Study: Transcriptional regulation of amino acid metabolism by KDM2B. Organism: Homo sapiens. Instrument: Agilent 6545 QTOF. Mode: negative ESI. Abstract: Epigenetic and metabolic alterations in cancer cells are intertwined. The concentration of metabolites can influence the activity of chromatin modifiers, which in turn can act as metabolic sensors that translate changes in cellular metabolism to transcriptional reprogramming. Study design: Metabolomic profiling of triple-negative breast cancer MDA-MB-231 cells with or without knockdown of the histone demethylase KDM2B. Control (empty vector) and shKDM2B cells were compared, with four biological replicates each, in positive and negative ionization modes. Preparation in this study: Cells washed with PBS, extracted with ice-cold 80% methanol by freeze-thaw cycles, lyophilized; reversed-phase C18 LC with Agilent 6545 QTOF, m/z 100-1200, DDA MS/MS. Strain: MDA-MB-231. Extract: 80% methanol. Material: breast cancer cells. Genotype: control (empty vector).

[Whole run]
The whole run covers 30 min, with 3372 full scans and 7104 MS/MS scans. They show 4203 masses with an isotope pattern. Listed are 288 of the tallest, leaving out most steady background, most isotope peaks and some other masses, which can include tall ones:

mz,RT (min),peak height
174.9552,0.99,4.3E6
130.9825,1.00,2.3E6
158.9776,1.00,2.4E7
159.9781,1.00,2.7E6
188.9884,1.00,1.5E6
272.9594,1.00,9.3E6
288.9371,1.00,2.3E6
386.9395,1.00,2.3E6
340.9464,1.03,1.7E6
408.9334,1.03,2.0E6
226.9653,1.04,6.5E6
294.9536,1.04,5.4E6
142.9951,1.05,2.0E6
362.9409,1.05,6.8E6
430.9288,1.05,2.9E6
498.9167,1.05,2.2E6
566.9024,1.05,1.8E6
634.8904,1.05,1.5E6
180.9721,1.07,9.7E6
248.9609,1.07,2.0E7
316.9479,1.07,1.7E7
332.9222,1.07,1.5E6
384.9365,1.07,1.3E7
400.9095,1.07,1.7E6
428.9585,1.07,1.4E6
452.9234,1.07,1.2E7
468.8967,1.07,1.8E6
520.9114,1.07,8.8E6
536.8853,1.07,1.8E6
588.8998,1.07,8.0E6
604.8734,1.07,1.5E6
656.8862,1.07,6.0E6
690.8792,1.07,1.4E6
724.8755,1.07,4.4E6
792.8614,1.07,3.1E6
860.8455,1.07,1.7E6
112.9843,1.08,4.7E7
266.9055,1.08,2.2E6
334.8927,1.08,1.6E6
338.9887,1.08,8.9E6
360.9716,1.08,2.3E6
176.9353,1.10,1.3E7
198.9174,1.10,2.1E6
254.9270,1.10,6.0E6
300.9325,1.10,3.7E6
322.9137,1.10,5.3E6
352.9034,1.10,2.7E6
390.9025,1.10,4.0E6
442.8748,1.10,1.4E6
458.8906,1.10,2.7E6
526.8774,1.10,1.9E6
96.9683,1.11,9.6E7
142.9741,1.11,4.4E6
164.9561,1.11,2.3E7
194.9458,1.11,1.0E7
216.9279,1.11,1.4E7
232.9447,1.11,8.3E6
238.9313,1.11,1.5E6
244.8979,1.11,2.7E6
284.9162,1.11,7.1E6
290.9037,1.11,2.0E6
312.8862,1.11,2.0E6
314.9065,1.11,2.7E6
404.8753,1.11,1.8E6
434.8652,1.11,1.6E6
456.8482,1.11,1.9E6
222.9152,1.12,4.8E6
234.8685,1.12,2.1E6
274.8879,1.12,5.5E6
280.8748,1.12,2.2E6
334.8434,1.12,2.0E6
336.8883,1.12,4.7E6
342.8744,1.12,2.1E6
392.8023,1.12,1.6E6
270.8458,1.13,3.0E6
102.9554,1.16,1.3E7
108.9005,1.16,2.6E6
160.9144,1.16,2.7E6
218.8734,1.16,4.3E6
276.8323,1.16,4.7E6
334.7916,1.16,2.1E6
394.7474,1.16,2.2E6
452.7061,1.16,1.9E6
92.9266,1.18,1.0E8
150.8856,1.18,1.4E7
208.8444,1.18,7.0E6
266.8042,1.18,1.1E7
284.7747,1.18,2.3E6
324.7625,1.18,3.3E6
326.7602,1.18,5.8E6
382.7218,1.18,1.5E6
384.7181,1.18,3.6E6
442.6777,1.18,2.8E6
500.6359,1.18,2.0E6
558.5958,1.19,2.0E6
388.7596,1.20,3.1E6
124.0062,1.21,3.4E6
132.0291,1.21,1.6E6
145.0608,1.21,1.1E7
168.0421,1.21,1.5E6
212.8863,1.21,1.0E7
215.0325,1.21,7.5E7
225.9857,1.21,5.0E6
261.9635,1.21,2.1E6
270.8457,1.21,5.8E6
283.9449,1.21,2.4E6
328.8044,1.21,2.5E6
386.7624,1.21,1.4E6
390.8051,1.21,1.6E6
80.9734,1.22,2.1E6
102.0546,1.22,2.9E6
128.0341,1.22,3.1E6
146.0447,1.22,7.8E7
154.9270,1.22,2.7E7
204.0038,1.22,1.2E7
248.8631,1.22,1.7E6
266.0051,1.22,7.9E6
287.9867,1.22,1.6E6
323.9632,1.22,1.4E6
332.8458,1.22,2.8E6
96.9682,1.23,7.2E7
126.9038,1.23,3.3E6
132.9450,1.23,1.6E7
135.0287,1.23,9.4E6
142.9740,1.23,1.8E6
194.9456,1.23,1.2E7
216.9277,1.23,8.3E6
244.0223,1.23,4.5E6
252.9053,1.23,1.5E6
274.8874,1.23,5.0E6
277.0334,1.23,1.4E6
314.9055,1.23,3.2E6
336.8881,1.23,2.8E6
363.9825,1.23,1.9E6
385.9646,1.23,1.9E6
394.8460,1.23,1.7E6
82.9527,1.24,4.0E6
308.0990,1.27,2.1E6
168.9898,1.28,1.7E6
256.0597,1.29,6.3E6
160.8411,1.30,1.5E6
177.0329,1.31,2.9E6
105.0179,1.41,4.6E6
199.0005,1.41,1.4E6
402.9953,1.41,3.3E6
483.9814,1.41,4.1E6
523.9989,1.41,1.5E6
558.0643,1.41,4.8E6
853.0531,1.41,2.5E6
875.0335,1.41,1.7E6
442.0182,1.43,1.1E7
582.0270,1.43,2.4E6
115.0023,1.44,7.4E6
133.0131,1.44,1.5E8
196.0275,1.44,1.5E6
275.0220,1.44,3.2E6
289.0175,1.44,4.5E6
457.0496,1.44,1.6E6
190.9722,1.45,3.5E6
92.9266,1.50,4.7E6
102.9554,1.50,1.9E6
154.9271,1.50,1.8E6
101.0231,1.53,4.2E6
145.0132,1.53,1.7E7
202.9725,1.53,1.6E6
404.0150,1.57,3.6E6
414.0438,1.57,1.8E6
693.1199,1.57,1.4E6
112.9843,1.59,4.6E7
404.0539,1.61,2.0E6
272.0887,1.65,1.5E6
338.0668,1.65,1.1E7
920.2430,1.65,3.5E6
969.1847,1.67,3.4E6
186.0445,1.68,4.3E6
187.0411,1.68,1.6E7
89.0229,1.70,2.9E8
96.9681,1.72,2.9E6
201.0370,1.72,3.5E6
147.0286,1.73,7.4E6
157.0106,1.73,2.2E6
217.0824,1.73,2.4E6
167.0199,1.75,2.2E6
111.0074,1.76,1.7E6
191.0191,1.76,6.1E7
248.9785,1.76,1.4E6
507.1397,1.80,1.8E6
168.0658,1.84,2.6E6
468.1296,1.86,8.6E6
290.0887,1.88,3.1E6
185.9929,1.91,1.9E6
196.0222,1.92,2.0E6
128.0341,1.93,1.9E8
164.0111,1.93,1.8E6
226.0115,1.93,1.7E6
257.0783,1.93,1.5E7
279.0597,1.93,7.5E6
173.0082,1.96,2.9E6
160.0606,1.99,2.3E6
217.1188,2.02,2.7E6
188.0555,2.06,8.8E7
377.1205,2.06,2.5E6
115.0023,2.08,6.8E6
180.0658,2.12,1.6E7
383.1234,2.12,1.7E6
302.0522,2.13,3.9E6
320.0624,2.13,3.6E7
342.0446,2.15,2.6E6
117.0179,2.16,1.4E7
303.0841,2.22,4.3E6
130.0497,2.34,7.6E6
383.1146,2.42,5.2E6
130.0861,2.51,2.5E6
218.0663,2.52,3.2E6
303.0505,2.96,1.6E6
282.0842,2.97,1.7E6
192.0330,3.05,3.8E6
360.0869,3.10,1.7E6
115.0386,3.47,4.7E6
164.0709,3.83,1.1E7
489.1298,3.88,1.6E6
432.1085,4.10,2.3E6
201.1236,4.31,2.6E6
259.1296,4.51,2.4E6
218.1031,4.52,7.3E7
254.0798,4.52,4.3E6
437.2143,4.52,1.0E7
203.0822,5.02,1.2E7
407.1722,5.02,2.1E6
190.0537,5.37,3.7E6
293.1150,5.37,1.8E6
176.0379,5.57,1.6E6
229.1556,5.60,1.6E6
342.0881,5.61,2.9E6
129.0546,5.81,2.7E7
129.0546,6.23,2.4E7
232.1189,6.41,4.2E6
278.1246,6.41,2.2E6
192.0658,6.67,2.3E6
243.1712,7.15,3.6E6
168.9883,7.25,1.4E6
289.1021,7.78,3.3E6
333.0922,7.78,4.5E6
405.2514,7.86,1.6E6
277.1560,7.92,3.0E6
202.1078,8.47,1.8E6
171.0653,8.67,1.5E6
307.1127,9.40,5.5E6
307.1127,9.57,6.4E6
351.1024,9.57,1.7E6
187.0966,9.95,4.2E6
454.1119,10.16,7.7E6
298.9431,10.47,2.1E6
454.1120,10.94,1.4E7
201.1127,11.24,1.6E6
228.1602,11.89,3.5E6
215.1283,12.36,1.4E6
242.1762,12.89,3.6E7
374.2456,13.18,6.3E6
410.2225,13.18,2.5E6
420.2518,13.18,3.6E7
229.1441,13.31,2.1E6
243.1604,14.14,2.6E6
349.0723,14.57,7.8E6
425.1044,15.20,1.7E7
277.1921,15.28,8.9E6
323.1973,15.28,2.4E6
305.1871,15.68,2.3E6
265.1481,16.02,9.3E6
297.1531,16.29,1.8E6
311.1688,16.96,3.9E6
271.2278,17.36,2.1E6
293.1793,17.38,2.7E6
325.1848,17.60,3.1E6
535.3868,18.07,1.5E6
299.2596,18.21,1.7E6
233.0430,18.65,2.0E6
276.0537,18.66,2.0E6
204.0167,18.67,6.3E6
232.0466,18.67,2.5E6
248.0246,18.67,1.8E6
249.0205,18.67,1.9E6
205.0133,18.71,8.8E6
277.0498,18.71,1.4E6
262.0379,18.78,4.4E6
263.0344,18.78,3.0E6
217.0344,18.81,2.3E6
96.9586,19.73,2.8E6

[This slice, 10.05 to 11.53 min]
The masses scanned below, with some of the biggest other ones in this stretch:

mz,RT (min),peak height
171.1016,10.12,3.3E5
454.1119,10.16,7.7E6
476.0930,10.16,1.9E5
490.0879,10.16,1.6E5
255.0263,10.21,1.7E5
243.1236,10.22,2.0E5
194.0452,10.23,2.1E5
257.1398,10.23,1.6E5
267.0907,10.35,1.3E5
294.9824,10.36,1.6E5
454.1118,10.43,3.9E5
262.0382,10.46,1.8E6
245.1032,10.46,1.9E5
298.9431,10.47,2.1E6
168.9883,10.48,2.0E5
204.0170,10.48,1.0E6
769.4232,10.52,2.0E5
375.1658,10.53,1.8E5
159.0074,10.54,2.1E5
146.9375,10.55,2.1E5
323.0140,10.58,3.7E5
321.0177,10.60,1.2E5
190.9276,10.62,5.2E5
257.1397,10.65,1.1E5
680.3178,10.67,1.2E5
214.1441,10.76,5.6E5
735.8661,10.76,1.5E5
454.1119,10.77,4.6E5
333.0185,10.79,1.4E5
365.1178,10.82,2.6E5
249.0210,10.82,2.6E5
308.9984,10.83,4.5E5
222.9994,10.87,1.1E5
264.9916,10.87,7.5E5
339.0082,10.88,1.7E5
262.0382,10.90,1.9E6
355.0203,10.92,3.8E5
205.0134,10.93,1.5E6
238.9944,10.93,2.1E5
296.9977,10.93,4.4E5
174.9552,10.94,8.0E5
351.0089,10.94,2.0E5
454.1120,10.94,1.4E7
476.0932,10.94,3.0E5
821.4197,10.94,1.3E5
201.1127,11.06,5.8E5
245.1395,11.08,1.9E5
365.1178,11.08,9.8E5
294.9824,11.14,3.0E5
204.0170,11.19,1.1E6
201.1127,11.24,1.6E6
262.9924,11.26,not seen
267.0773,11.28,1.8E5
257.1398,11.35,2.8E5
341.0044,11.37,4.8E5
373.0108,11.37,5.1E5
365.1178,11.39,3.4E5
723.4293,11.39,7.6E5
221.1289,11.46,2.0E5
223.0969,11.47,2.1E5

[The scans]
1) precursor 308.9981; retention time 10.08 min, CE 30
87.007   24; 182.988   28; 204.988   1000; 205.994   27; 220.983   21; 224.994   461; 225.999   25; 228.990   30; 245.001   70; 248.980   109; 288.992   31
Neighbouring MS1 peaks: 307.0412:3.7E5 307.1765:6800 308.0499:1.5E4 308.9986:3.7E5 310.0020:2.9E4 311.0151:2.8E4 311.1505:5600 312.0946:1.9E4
Likely formula C6H5F7O2 ([M-H+HCOONa]-, ion C7H5F7NaO4-). This ion alone may not settle the call. Estimated probability 0.85.
Fragment ions:
- 224.994: C6H3F5NaO2- loss of CH2F2O2

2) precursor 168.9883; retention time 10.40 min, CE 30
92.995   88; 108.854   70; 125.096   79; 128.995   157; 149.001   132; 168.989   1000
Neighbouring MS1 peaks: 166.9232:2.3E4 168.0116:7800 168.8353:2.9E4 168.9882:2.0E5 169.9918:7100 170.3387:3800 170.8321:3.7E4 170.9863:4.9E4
Likely inorganic or metal-containing ion. This scan alone may not settle the call. Estimated probability 0.78.

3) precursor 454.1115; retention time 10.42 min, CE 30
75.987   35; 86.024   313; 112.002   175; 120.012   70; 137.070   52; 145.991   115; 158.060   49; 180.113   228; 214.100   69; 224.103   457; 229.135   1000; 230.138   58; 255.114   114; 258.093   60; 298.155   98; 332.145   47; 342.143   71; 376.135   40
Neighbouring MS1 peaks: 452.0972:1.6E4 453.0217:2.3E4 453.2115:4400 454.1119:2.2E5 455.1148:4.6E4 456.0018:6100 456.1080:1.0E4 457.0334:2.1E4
Ion formula probably C19H24N3O6S2-. Estimated probability 0.59.
Fragment ions:
- 86.024: C3H4NO2-
- 112.002: C4H2NO3-
- 120.012: C3H6NO2S-
- 137.070: C7H9N2O-
- 145.991: C4H4NO3S-
- 158.060: C10H8NO-
- 180.113: C9H14N3O-
- 214.100: C9H16N3OS-
- 224.103: C10H14N3O3-
- 255.114: C12H19N2O2S-
- 298.155: C17H20N3O2-
- 342.143: C18H20N3O4-

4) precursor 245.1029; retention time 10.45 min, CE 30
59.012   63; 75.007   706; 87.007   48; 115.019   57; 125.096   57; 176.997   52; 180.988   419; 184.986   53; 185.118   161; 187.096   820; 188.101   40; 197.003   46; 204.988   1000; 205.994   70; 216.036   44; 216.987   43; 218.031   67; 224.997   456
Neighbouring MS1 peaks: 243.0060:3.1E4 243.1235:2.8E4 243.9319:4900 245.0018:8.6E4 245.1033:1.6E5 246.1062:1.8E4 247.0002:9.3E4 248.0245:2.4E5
Ion formula probably C11H17O6-.

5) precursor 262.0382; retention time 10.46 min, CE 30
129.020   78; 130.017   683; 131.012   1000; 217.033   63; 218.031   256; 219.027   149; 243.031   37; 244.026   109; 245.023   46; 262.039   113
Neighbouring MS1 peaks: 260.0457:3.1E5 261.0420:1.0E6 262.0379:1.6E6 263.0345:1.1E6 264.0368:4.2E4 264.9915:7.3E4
Likely metal adduct ion. Estimated probability 0.60.

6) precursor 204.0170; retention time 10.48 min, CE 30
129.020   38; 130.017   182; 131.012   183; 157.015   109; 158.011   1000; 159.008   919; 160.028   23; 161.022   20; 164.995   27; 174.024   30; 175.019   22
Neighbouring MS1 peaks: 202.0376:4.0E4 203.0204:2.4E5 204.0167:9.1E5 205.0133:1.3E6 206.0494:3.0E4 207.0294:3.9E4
Losses from the precursor: CH2O2 to 158.011, C2H2O3 to 130.017.

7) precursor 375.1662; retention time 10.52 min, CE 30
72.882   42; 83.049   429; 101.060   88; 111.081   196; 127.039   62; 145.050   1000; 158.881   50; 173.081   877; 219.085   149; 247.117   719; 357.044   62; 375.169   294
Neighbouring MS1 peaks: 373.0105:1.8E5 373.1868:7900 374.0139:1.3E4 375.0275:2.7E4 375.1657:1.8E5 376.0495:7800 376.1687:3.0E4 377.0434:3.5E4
Ion formula probably C17H27O9-.
Fragment ions:
- 83.049: C5H7O-
- 101.060: C5H9O2-
- 111.081: C7H11O-
- 127.039: C6H7O3-
- 145.050: C6H9O4-
- 173.081: C8H13O4-
- 219.085: C9H15O6-
- 247.117: C11H19O6-

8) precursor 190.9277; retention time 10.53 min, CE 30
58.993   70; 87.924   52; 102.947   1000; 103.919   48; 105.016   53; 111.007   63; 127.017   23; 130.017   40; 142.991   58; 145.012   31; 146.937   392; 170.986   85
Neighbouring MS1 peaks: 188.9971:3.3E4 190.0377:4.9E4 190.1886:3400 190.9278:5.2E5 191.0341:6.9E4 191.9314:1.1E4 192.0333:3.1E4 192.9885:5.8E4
Likely inorganic or metal-containing ion. Estimated probability 0.80.

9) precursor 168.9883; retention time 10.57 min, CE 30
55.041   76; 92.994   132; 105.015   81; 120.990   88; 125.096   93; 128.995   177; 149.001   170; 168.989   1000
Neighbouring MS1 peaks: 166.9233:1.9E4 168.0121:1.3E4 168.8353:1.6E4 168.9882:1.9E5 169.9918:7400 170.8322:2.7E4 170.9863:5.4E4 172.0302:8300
Likely inorganic or metal-containing ion. This scan alone may not settle the call. Estimated probability 0.78.

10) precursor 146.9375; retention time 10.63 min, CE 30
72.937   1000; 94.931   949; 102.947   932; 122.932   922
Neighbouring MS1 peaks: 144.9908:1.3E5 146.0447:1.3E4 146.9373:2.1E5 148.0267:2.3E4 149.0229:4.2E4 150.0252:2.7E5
Likely inorganic or metal-containing ion. Estimated probability 0.65.

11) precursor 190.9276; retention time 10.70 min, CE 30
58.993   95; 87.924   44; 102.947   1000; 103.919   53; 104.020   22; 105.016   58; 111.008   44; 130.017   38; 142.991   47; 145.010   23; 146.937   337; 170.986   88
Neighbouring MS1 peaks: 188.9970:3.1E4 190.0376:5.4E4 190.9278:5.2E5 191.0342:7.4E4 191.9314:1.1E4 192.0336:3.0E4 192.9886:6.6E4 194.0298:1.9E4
Likely inorganic or metal-containing ion. Estimated probability 0.80.

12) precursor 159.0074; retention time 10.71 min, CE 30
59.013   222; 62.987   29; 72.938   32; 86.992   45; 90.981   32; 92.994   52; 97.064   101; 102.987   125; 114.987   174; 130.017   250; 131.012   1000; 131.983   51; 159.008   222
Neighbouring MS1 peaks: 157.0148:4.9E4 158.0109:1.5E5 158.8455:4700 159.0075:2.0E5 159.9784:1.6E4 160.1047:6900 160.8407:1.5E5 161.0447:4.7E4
Likely formula C9H4O3 ([M-H]-, ion C9H3O3-). Estimated probability 0.83.

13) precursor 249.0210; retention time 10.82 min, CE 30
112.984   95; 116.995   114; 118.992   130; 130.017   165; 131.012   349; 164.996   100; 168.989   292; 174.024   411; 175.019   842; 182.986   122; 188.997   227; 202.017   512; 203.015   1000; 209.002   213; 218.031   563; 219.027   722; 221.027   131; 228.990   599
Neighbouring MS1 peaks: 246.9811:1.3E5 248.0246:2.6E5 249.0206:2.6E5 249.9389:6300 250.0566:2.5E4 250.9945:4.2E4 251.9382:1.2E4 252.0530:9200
Losses from the precursor: CH2O2 to 203.015, C2H4O2 to 188.997, C2H2O3 to 175.019.

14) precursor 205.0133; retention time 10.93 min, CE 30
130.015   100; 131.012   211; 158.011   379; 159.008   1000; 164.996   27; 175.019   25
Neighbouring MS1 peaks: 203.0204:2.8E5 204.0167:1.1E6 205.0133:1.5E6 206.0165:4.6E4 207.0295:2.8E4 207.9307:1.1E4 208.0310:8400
Ion formula probably C10H5O5-. This ion alone may not settle the call. Estimated probability 0.68.

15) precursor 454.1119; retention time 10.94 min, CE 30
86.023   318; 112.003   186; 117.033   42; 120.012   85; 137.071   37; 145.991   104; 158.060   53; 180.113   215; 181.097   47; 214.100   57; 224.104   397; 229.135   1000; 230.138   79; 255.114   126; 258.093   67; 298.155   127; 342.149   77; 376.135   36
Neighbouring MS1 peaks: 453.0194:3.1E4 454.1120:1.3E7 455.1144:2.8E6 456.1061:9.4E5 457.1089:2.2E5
Ion formula probably C19H24N3O6S2-.

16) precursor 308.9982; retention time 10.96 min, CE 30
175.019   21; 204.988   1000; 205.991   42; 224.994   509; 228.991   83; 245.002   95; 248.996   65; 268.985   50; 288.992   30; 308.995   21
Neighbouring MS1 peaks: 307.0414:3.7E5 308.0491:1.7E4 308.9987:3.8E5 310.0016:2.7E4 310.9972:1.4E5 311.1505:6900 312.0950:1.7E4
Ion formula probably C7H5F7NaO4-. This ion alone may not settle the call. Estimated probability 0.73.
Fragment ions:
- 224.994: C6H3F5NaO2- loss of CH2F2O2
- 248.996: C7H3F6O3-
- 308.995: precursor

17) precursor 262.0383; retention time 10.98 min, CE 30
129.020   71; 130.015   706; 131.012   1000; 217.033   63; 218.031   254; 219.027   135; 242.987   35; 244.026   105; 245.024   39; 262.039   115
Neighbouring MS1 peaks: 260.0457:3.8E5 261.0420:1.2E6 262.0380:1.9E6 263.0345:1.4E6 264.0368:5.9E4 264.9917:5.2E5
Likely metal adduct ion. Estimated probability 0.60.

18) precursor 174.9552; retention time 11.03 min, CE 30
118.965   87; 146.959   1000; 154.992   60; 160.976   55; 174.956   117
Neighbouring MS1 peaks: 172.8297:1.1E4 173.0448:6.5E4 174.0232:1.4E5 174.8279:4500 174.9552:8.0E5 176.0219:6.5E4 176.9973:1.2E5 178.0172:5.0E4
Likely calcium adduct ion: CaC3H3O6-. This scan alone may not settle the call. Estimated probability 0.86.

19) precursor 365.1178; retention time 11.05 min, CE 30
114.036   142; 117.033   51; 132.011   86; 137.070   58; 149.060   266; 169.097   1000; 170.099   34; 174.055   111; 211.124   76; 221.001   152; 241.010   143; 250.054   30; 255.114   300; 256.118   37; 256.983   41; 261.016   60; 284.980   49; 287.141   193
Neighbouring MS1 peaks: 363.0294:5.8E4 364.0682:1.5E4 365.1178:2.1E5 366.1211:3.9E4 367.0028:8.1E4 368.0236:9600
Tentatively COC(=O)C(NC(=O)Cc1ccccc1)C1NC(C(=O)O)C(C)(C)S1 (C17H22N2O5S, [M-H]-). Estimated probability 0.54. Likely class: Carboxylic acids and derivatives.
Fragment ions:
- 114.036: C5H8NS-
- 117.033: C8H5O-
- 132.011: C4H6NO2S-
- 137.070: C7H9N2O-
- 149.060: C9H9O2-
- 169.097: C8H13N2O2-
- 174.055: C10H8NO2-
- 221.001: C9H5N2O3S-
Possible structures for C17H22N2O5S [M-H]- (probability):
- 0.54 COC(=O)C(NC(=O)Cc1ccccc1)C1NC(C(=O)O)C(C)(C)S1
- 0.06 COC(=O)C(=CNC(C(=O)O)C(C)(C)S)NC(=O)Cc1ccccc1
- 0.40 other

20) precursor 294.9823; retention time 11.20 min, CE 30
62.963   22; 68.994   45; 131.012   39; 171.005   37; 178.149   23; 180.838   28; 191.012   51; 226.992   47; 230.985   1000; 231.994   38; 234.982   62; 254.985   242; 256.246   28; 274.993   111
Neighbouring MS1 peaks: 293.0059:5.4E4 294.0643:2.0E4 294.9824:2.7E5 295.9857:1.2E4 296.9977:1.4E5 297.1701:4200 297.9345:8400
Likely inorganic or metal-containing ion. Estimated probability 0.80.

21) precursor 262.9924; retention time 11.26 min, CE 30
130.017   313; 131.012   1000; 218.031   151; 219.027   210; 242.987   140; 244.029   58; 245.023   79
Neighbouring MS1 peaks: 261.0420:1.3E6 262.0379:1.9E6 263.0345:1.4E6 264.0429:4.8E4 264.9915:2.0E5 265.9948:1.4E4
Ion formula probably C6H3F7NaO2-. This ion alone may not settle the call.

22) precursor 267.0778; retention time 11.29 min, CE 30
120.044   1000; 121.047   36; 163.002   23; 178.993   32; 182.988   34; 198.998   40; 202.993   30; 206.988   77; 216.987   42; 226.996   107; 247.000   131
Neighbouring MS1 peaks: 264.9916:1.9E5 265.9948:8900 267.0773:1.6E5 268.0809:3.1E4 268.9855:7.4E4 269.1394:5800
Tentatively N-(benzoylcarbamoyl)benzamide, O=C(NC(=O)c1ccccc1)NC(=O)c1ccccc1 (C15H12N2O3, [M-H]-). Estimated probability 0.54.
Fragment ions:
- 120.044: C7H6NO-
Possible structures for C15H12N2O3 [M-H]- (probability):
- 0.54 N-(benzoylcarbamoyl)benzamide, O=C(NC(=O)c1ccccc1)NC(=O)c1ccccc1
- 0.46 other

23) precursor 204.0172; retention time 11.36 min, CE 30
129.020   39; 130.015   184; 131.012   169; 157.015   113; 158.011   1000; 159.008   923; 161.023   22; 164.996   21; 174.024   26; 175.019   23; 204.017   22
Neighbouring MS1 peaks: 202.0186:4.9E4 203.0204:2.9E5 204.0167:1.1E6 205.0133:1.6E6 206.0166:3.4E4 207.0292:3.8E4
Formula candidates: C5H7N3O4P-, score 0.17; C6H7ClN3O3-, score 0.17. Losses from the precursor: CH2O2 to 158.011, C2H2O3 to 130.015.

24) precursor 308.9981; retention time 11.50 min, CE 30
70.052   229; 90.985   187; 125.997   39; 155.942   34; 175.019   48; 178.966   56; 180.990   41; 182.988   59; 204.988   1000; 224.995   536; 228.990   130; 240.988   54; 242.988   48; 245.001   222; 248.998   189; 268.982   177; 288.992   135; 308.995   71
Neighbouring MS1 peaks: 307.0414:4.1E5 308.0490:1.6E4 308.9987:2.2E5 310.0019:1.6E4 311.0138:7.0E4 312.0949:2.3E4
Likely formula C6H5F7O2 ([M-H+HCOONa]-, ion C7H5F7NaO4-). This ion alone may not settle the call. Estimated probability 0.73.
Fragment ions:
- 180.990: C6HF4O2-
- 182.988: C3HF6O2-
- 224.995: C6H3F5NaO2- loss of CH2F2O2
- 240.988: C6H3F5NaO3- loss of CH2F2O
- 242.988: C5H2F7O3- loss of C2H3NaO
- 248.998: C4H4F7O4- loss of C3HNa
- 308.995: precursor

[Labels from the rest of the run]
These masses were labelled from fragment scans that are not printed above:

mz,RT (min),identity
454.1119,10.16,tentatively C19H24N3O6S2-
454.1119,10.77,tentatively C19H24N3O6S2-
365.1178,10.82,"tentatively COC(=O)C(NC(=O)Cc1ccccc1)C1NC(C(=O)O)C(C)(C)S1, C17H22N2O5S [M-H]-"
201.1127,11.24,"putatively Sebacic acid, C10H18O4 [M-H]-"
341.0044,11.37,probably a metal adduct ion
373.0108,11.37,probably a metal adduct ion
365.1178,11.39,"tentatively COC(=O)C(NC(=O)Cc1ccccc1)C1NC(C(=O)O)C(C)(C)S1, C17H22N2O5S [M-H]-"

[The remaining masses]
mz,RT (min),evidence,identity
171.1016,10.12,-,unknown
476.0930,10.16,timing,probably [M+Na-2H]- of the molecule that gives 454.1119 (tentatively C19H25N3O6S2)
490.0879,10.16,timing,probably [M+Cl]- of the molecule that gives 454.1119 (tentatively C19H25N3O6S2)
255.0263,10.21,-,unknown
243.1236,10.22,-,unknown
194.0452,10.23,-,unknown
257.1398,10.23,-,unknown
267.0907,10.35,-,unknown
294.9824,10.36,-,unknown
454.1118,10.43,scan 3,tentatively C19H24N3O6S2-
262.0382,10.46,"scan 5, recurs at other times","probably a metal adduct ion (perhaps background, or a peak's tail)"
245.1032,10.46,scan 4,tentatively C11H17O6-
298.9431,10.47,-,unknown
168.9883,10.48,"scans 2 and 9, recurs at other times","probably an inorganic or metal-containing ion (perhaps background, or a peak's tail)"
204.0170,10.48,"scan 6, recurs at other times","unknown (perhaps background, or a peak's tail)"
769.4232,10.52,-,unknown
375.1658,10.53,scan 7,tentatively C17H27O9-
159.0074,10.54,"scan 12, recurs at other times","probably C9H4O3 [M-H]- (perhaps background, or a peak's tail)"
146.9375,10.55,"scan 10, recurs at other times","probably an inorganic or metal-containing ion (perhaps background, or a peak's tail)"
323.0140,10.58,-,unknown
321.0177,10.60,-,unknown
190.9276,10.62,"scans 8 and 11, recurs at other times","probably an inorganic or metal-containing ion (perhaps background, or a peak's tail)"
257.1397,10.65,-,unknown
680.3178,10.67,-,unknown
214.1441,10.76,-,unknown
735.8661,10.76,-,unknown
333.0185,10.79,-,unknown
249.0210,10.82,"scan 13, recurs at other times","unknown (perhaps background, or a peak's tail)"
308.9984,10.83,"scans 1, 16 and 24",probably C6H5F7O2 [M-H+HCOONa]-
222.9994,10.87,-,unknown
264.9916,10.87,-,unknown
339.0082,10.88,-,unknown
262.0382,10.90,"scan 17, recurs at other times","probably a metal adduct ion (perhaps background, or a peak's tail)"
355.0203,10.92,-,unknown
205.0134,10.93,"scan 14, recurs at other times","tentatively C10H5O5- (perhaps background, or a peak's tail)"
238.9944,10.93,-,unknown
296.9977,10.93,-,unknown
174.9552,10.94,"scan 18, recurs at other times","probably a calcium adduct ion (perhaps background, or a peak's tail)"
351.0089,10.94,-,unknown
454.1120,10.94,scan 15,tentatively C19H24N3O6S2-
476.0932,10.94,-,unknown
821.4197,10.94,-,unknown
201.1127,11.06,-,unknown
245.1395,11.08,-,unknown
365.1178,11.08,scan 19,"tentatively COC(=O)C(NC(=O)Cc1ccccc1)C1NC(C(=O)O)C(C)(C)S1, C17H22N2O5S [M-H]-"
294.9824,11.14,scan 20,probably an inorganic or metal-containing ion
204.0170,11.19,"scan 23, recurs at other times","unknown (perhaps background, or a peak's tail)"
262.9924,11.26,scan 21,"tentatively C6H3F7NaO2- (not in the survey scan, so doubtful)"
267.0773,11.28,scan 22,"tentatively N-(benzoylcarbamoyl)benzamide, C15H12N2O3 [M-H]-"
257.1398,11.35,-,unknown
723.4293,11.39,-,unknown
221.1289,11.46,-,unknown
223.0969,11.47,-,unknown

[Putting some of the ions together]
- At 10.16 min, 3 masses probably come from one molecule, C19H25N3O6S2: 454.1119 [M-H]-, 490.0879 [M+Cl]- and 476.0930 [M+Na-2H]-.